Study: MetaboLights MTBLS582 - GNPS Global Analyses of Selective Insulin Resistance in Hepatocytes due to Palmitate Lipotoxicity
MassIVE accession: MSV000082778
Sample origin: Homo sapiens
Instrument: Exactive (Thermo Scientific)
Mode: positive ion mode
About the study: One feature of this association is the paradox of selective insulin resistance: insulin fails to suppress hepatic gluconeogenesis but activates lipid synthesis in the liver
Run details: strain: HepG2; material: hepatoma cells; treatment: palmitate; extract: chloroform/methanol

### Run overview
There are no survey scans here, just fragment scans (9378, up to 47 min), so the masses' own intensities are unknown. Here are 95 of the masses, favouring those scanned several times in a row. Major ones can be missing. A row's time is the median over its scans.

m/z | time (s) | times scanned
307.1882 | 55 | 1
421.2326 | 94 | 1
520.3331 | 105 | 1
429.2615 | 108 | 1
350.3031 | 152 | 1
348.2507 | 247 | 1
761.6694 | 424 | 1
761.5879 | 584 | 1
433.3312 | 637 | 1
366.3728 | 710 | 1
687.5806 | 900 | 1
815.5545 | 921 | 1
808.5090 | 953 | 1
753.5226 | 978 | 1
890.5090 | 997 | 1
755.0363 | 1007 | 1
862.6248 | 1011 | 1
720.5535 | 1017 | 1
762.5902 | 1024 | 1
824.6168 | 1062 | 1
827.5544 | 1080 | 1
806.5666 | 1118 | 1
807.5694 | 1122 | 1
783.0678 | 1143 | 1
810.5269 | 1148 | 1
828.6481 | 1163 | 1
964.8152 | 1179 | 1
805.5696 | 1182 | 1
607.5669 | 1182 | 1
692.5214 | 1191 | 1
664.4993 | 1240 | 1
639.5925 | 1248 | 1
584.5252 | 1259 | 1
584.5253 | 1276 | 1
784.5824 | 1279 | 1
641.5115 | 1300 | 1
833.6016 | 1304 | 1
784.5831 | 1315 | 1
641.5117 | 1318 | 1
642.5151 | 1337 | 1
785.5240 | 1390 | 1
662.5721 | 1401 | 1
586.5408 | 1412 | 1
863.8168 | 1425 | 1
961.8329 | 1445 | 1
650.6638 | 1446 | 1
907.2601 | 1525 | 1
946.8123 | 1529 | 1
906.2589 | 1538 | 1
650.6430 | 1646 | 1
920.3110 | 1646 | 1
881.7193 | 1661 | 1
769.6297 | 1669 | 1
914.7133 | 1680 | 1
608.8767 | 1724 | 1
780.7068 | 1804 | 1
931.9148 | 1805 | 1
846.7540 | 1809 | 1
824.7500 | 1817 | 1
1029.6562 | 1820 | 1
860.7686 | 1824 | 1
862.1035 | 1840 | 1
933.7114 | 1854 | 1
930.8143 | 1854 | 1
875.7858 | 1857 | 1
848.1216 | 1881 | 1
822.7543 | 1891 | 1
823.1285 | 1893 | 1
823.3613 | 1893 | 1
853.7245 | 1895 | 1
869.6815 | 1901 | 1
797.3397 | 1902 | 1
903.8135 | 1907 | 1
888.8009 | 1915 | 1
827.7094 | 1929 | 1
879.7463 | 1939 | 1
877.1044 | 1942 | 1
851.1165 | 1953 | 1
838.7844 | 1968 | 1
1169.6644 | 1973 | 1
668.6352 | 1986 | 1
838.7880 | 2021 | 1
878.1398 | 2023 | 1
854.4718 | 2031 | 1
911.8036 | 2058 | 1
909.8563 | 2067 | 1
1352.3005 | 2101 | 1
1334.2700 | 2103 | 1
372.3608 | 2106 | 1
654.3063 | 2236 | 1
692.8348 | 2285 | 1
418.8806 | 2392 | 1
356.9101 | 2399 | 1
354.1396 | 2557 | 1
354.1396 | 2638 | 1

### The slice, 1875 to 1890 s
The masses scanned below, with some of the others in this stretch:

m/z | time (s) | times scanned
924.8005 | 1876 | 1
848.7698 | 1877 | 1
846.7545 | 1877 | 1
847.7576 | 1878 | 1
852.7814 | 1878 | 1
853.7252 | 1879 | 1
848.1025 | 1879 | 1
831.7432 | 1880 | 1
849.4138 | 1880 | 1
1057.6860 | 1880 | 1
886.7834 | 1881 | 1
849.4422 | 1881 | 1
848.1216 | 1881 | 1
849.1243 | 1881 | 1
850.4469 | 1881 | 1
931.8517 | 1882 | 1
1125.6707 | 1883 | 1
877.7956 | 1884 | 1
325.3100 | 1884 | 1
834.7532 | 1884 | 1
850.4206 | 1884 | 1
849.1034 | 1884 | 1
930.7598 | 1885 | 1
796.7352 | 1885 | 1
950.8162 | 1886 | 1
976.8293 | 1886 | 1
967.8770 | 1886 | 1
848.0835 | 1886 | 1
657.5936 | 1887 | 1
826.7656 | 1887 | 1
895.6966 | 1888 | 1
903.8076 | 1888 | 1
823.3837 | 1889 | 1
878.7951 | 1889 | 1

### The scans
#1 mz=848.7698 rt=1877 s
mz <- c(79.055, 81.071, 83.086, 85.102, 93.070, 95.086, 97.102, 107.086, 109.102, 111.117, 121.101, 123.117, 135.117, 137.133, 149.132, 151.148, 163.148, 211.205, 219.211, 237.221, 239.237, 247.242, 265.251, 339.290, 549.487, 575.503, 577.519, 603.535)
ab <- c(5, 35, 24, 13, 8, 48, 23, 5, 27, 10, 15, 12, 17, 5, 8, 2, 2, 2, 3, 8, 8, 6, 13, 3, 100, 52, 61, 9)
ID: Lipid: TG 50:2 (C53H98O6, [M+NH4]+). Only the total of carbons and double bonds is known.
Peak assignments: 239.237: C16H31O+; 149.132: C11H17+; 137.133: C10H17+; 135.117: C10H15+; 123.117: C9H15+; 121.101: C9H13+; 111.117: C8H15+; 109.102: C8H13+; 107.086: C8H11+; 97.102: C7H13+; 95.086: C7H11+; 93.070: C7H9+; 85.102: C6H13+; 83.086: C6H11+; 81.071: C6H9+; 79.055: C6H7+

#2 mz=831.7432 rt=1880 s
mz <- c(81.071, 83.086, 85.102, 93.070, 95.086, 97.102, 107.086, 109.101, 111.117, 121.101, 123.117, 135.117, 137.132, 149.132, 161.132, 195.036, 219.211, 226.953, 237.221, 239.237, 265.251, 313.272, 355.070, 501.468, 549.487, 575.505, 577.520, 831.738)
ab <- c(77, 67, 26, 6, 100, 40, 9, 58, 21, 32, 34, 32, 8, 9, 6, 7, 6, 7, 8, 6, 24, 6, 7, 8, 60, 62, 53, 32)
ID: Elutes with scan 1, and the two masses fit one molecule, C53H98O6, as [M+NH4]+ there and [M+H]+ here. The ion is then C53H99O6+.
Peak assignments: 831.738: precursor; 577.520: C37H69O4+; 575.505: C37H67O4+; 501.468: C34H61O2+; 239.237: C16H31O+; 237.221: C16H29O+; 219.211: C16H27+; 137.132: C10H17+; 135.117: C10H15+; 123.117: C9H15+; 121.101: C9H13+; 111.117: C8H15+; 109.101: C8H13+; 107.086: C8H11+; 97.102: C7H13+; 95.086: C7H11+; 93.070: C7H9+; 85.102: C6H13+; 83.086: C6H11+; 81.071: C6H9+

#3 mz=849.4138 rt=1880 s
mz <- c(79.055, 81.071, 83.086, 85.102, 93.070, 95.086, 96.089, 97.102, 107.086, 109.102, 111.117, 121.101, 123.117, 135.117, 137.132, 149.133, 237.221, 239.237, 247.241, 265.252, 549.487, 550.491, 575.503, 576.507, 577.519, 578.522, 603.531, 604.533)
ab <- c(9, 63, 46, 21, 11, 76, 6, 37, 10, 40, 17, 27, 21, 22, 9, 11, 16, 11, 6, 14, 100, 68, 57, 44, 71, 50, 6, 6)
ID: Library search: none. No confident formula. Low-mass fragments fit 149.133 C11H17+, 135.117 C10H15+, 123.117 C9H15+, 121.101 C9H13+, 111.117 C8H15+, 109.102 C8H13+, 107.086 C8H11+, 97.102 C7H13+, 95.086 C7H11+, 93.070 C7H9+, 85.102 C6H13+, 83.086 C6H11+, 81.071 C6H9+, 79.055 C6H7+.

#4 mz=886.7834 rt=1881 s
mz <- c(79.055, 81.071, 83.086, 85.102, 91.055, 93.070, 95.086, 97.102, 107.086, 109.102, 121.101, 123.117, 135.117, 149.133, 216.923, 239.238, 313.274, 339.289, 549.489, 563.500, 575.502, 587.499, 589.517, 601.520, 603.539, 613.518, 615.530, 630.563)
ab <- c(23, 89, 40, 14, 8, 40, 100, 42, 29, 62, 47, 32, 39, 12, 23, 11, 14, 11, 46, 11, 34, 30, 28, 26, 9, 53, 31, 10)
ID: triacylglycerol; TG 53:4; C56H100O6; [M+NH4]+. Only the total of carbons and double bonds is known.
Peak assignments: 603.539: C39H71O4+; 601.520: C39H69O4+; 549.489: C35H65O4+; 313.274: C19H37O3+; 239.238: C16H31O+; 149.133: C11H17+; 135.117: C10H15+; 123.117: C9H15+; 121.101: C9H13+; 109.102: C8H13+; 107.086: C8H11+; 97.102: C7H13+; 95.086: C7H11+; 93.070: C7H9+; 91.055: C7H7+; 85.102: C6H13+; 83.086: C6H11+; 81.071: C6H9+; 79.055: C6H7+

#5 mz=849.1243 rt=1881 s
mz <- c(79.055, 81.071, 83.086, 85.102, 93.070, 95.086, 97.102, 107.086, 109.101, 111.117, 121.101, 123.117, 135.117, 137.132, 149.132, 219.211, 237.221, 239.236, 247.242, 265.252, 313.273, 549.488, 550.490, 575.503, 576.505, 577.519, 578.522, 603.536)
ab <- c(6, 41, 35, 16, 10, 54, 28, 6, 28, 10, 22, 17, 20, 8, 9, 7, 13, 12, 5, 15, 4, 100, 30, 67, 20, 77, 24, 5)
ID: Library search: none. No confident formula. Low-mass fragments fit 123.117 C9H15+, 121.101 C9H13+, 111.117 C8H15+, 109.101 C8H13+, 107.086 C8H11+, 97.102 C7H13+, 95.086 C7H11+, 93.070 C7H9+, 85.102 C6H13+, 83.086 C6H11+, 81.071 C6H9+, 79.055 C6H7+.

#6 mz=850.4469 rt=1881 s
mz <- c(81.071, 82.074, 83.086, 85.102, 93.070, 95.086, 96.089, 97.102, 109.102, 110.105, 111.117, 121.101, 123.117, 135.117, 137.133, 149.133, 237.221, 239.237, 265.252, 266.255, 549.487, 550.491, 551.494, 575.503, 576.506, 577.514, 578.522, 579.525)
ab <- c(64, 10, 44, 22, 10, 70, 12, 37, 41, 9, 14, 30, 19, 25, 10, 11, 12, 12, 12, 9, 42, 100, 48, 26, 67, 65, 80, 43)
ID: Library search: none. No confident formula. Low-mass fragments fit 149.133 C11H17+, 137.133 C10H17+, 123.117 C9H15+, 121.101 C9H13+, 111.117 C8H15+, 109.102 C8H13+, 97.102 C7H13+, 95.086 C7H11+, 93.070 C7H9+, 85.102 C6H13+, 83.086 C6H11+, 81.071 C6H9+.

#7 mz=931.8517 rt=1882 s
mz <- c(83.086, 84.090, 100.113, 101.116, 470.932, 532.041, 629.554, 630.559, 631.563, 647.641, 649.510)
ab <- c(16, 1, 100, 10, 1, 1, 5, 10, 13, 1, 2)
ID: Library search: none. No confident formula. Low-mass fragments fit 100.113 C6H14N+, 83.086 C6H11+.

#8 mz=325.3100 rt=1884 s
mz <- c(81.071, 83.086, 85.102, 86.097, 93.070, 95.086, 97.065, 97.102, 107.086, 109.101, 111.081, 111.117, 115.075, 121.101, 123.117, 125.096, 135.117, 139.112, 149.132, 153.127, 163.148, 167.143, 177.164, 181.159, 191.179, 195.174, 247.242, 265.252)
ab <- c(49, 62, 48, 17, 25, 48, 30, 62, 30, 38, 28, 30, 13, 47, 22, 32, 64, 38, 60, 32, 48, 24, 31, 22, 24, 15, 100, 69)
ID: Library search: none. No confident formula. Low-mass fragments fit 125.096 C8H13O+, 123.117 C9H15+, 121.101 C9H13+, 115.075 C6H11O2+, 111.117 C8H15+, 111.081 C7H11O+, 109.101 C8H13+, 107.086 C8H11+, 97.102 C7H13+, 97.065 C6H9O+, 95.086 C7H11+, 93.070 C7H9+, 86.097 C5H12N+, 85.102 C6H13+, 83.086 C6H11+, 81.071 C6H9+. Often a marker: 86.097 (leucine or isoleucine immonium); isomers are possible.

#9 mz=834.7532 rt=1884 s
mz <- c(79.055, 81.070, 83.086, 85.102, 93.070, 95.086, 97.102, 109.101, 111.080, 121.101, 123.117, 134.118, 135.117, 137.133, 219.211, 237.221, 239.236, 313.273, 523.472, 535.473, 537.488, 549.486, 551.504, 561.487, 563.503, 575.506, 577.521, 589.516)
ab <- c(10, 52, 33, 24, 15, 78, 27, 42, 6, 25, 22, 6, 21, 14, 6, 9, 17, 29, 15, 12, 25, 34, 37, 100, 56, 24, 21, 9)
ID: [M+NH4]+ of TG 49:2, C52H96O6 (rule-based lipid annotation).
Peak assignments: 577.521: C37H69O4+; 575.506: C37H67O4+; 551.504: C35H67O4+; 535.473: C34H63O4+; 523.472: C33H63O4+; 219.211: C16H27+; 137.133: C10H17+; 135.117: C10H15+; 134.118: C6H16NO2+; 123.117: C9H15+; 121.101: C9H13+; 111.080: C7H11O+; 109.101: C8H13+; 97.102: C7H13+; 95.086: C7H11+; 93.070: C7H9+; 85.102: C6H13+; 83.086: C6H11+; 81.070: C6H9+; 79.055: C6H7+

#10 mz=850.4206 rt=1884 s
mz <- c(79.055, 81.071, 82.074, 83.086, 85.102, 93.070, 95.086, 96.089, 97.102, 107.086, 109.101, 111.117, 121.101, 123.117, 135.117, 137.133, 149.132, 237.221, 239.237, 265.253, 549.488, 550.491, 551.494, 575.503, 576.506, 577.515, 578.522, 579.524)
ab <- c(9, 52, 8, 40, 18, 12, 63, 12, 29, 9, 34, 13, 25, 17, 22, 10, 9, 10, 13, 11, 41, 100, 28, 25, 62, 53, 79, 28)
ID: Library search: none. No confident formula. Low-mass fragments fit 137.133 C10H17+, 123.117 C9H15+, 121.101 C9H13+, 111.117 C8H15+, 109.101 C8H13+, 107.086 C8H11+, 97.102 C7H13+, 95.086 C7H11+, 93.070 C7H9+, 85.102 C6H13+, 83.086 C6H11+, 81.071 C6H9+, 79.055 C6H7+.

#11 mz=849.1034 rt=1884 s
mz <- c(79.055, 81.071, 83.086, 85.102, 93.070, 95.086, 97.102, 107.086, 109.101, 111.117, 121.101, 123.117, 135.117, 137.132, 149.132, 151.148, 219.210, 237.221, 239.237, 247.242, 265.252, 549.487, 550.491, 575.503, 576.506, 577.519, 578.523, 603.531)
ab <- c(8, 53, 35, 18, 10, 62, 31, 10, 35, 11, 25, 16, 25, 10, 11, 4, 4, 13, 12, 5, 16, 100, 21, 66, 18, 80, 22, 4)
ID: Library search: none. No confident formula. Low-mass fragments fit 135.117 C10H15+, 123.117 C9H15+, 121.101 C9H13+, 111.117 C8H15+, 109.101 C8H13+, 107.086 C8H11+, 97.102 C7H13+, 95.086 C7H11+, 93.070 C7H9+, 85.102 C6H13+, 83.086 C6H11+, 81.071 C6H9+, 79.055 C6H7+.

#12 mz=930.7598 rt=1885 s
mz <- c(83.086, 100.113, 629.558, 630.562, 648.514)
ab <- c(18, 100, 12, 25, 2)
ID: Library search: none. No confident formula. Low-mass fragments fit 100.113 C6H14N+, 83.086 C6H11+.

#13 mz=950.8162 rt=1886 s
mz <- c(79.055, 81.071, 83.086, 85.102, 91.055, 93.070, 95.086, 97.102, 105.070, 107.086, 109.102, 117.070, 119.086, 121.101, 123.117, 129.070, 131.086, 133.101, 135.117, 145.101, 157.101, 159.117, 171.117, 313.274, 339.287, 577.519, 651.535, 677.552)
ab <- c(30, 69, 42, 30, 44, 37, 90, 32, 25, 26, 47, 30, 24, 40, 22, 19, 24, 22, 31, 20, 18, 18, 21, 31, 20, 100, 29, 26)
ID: Level 3: TG 58:7 | C61H104O6 | [M+NH4]+.
Peak assignments: 677.552: C45H73O4+; 313.274: C19H37O3+; 171.117: C13H15+; 159.117: C12H15+; 157.101: C12H13+; 145.101: C11H13+; 135.117: C10H15+; 133.101: C10H13+; 131.086: C10H11+; 129.070: C10H9+; 123.117: C9H15+; 121.101: C9H13+; 119.086: C9H11+; 117.070: C9H9+; 109.102: C8H13+; 107.086: C8H11+; 105.070: C8H9+; 97.102: C7H13+; 95.086: C7H11+; 93.070: C7H9+; 91.055: C7H7+; 85.102: C6H13+; 83.086: C6H11+; 81.071: C6H9+; 79.055: C6H7+

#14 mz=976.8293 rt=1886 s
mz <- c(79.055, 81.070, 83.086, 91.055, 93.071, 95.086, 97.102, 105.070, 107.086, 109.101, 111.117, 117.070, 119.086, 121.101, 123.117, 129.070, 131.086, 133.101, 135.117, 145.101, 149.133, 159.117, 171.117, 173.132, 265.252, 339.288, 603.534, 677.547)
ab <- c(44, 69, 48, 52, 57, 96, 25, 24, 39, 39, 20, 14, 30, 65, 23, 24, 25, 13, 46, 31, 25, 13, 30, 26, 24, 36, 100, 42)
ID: Ion formula C63H110NO6+; adduct and structure open. (p = 0.99).
Peak assignments: 173.132: C13H17+; 171.117: C13H15+; 159.117: C12H15+; 149.133: C11H17+; 145.101: C11H13+; 135.117: C10H15+; 133.101: C10H13+; 131.086: C10H11+; 129.070: C10H9+; 123.117: C9H15+; 121.101: C9H13+; 119.086: C9H11+; 117.070: C9H9+; 111.117: C8H15+; 109.101: C8H13+; 107.086: C8H11+; 105.070: C8H9+; 97.102: C7H13+; 95.086: C7H11+; 93.071: C7H9+; 91.055: C7H7+; 83.086: C6H11+; 81.070: C6H9+; 79.055: C6H7+

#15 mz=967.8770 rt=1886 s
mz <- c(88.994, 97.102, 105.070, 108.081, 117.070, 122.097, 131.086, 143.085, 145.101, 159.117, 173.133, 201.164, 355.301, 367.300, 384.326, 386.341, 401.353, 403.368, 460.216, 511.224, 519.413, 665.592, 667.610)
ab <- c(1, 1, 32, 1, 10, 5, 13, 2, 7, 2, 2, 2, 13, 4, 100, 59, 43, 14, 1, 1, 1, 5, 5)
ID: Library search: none. No confident formula. Low-mass fragments fit 145.101 C11H13+, 131.086 C10H11+, 117.070 C9H9+, 105.070 C8H9+.

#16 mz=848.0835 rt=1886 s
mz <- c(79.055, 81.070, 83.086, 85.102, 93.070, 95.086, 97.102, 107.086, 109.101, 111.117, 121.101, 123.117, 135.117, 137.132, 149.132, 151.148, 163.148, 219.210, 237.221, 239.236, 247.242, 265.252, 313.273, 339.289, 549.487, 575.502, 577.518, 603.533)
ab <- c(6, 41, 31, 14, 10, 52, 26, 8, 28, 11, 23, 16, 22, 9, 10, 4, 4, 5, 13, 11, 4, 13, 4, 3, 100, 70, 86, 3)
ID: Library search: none. No confident formula. Low-mass fragments fit 123.117 C9H15+, 121.101 C9H13+, 111.117 C8H15+, 109.101 C8H13+, 107.086 C8H11+, 97.102 C7H13+, 95.086 C7H11+, 93.070 C7H9+, 85.102 C6H13+, 83.086 C6H11+, 81.070 C6H9+, 79.055 C6H7+.

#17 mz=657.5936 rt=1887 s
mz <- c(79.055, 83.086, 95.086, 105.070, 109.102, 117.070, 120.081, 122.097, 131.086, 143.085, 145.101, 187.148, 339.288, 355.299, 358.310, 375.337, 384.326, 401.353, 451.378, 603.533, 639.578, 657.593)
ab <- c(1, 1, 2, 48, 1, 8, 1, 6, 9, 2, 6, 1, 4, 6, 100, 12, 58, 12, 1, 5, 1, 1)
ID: Best ion formula, uncertain: C42H77N2O3+.

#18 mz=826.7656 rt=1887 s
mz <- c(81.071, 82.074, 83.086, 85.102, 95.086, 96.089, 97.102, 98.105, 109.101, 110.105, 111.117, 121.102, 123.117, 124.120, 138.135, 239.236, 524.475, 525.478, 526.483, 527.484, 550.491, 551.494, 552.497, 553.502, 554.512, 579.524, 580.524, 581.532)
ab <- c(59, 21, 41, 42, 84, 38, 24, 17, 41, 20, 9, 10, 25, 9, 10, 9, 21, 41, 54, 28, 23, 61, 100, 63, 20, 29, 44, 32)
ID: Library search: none. No confident formula. Low-mass fragments fit 123.117 C9H15+, 121.102 C9H13+, 111.117 C8H15+, 109.101 C8H13+, 97.102 C7H13+, 95.086 C7H11+, 85.102 C6H13+, 83.086 C6H11+, 81.071 C6H9+.

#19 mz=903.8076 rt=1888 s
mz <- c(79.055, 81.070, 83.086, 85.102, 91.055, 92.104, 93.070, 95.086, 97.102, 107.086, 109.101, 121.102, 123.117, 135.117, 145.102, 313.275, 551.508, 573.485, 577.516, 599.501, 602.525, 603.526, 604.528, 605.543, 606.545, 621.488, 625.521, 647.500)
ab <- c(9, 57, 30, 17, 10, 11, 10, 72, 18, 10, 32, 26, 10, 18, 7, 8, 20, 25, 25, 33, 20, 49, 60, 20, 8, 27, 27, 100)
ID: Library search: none. No confident formula. Low-mass fragments fit 145.102 C11H13+, 135.117 C10H15+, 123.117 C9H15+, 121.102 C9H13+, 109.101 C8H13+, 107.086 C8H11+, 97.102 C7H13+, 95.086 C7H11+, 93.070 C7H9+, 91.055 C7H7+, 85.102 C6H13+, 83.086 C6H11+, 81.070 C6H9+, 79.055 C6H7+.

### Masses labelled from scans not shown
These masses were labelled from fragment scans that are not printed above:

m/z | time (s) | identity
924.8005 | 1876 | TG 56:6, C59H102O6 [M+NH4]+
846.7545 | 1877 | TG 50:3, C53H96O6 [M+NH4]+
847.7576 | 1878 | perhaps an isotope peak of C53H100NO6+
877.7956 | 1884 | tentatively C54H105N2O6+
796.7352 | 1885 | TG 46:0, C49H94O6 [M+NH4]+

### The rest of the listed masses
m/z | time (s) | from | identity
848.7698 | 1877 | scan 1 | TG 50:2, C53H98O6 [M+NH4]+
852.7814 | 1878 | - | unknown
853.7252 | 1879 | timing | probably [M+Na]+ of the molecule that gives 848.7698 (TG 50:2)
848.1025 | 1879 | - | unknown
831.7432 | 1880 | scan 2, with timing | probably [M+H]+ of the molecule that gives 848.7698 (TG 50:2)
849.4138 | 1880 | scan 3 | unknown
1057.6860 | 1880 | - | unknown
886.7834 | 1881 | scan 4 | TG 53:4, C56H100O6 [M+NH4]+
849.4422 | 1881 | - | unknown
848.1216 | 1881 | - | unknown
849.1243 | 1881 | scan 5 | unknown
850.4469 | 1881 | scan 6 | unknown
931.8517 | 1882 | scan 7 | unknown
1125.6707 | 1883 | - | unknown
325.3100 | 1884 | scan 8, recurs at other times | unknown (perhaps background, or a peak's tail)
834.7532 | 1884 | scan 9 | TG 49:2, C52H96O6 [M+NH4]+
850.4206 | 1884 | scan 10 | unknown
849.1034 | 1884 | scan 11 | unknown
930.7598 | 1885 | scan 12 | unknown
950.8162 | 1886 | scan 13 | TG 58:7, C61H104O6 [M+NH4]+
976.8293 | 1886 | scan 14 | C63H110NO6+
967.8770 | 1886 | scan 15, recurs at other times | unknown (perhaps background, or a peak's tail)
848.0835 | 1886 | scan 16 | unknown
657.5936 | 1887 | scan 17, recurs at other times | tentatively C42H77N2O3+ (perhaps background, or a peak's tail)
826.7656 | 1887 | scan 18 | unknown
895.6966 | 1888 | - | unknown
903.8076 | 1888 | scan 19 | unknown
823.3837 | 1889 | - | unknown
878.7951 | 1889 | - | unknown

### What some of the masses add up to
- At 1877 s, 3 masses probably come from one molecule, TG 50:2 (C53H98O6): 848.7698 [M+NH4]+, 831.7432 [M+H]+ and 853.7252 [M+Na]+.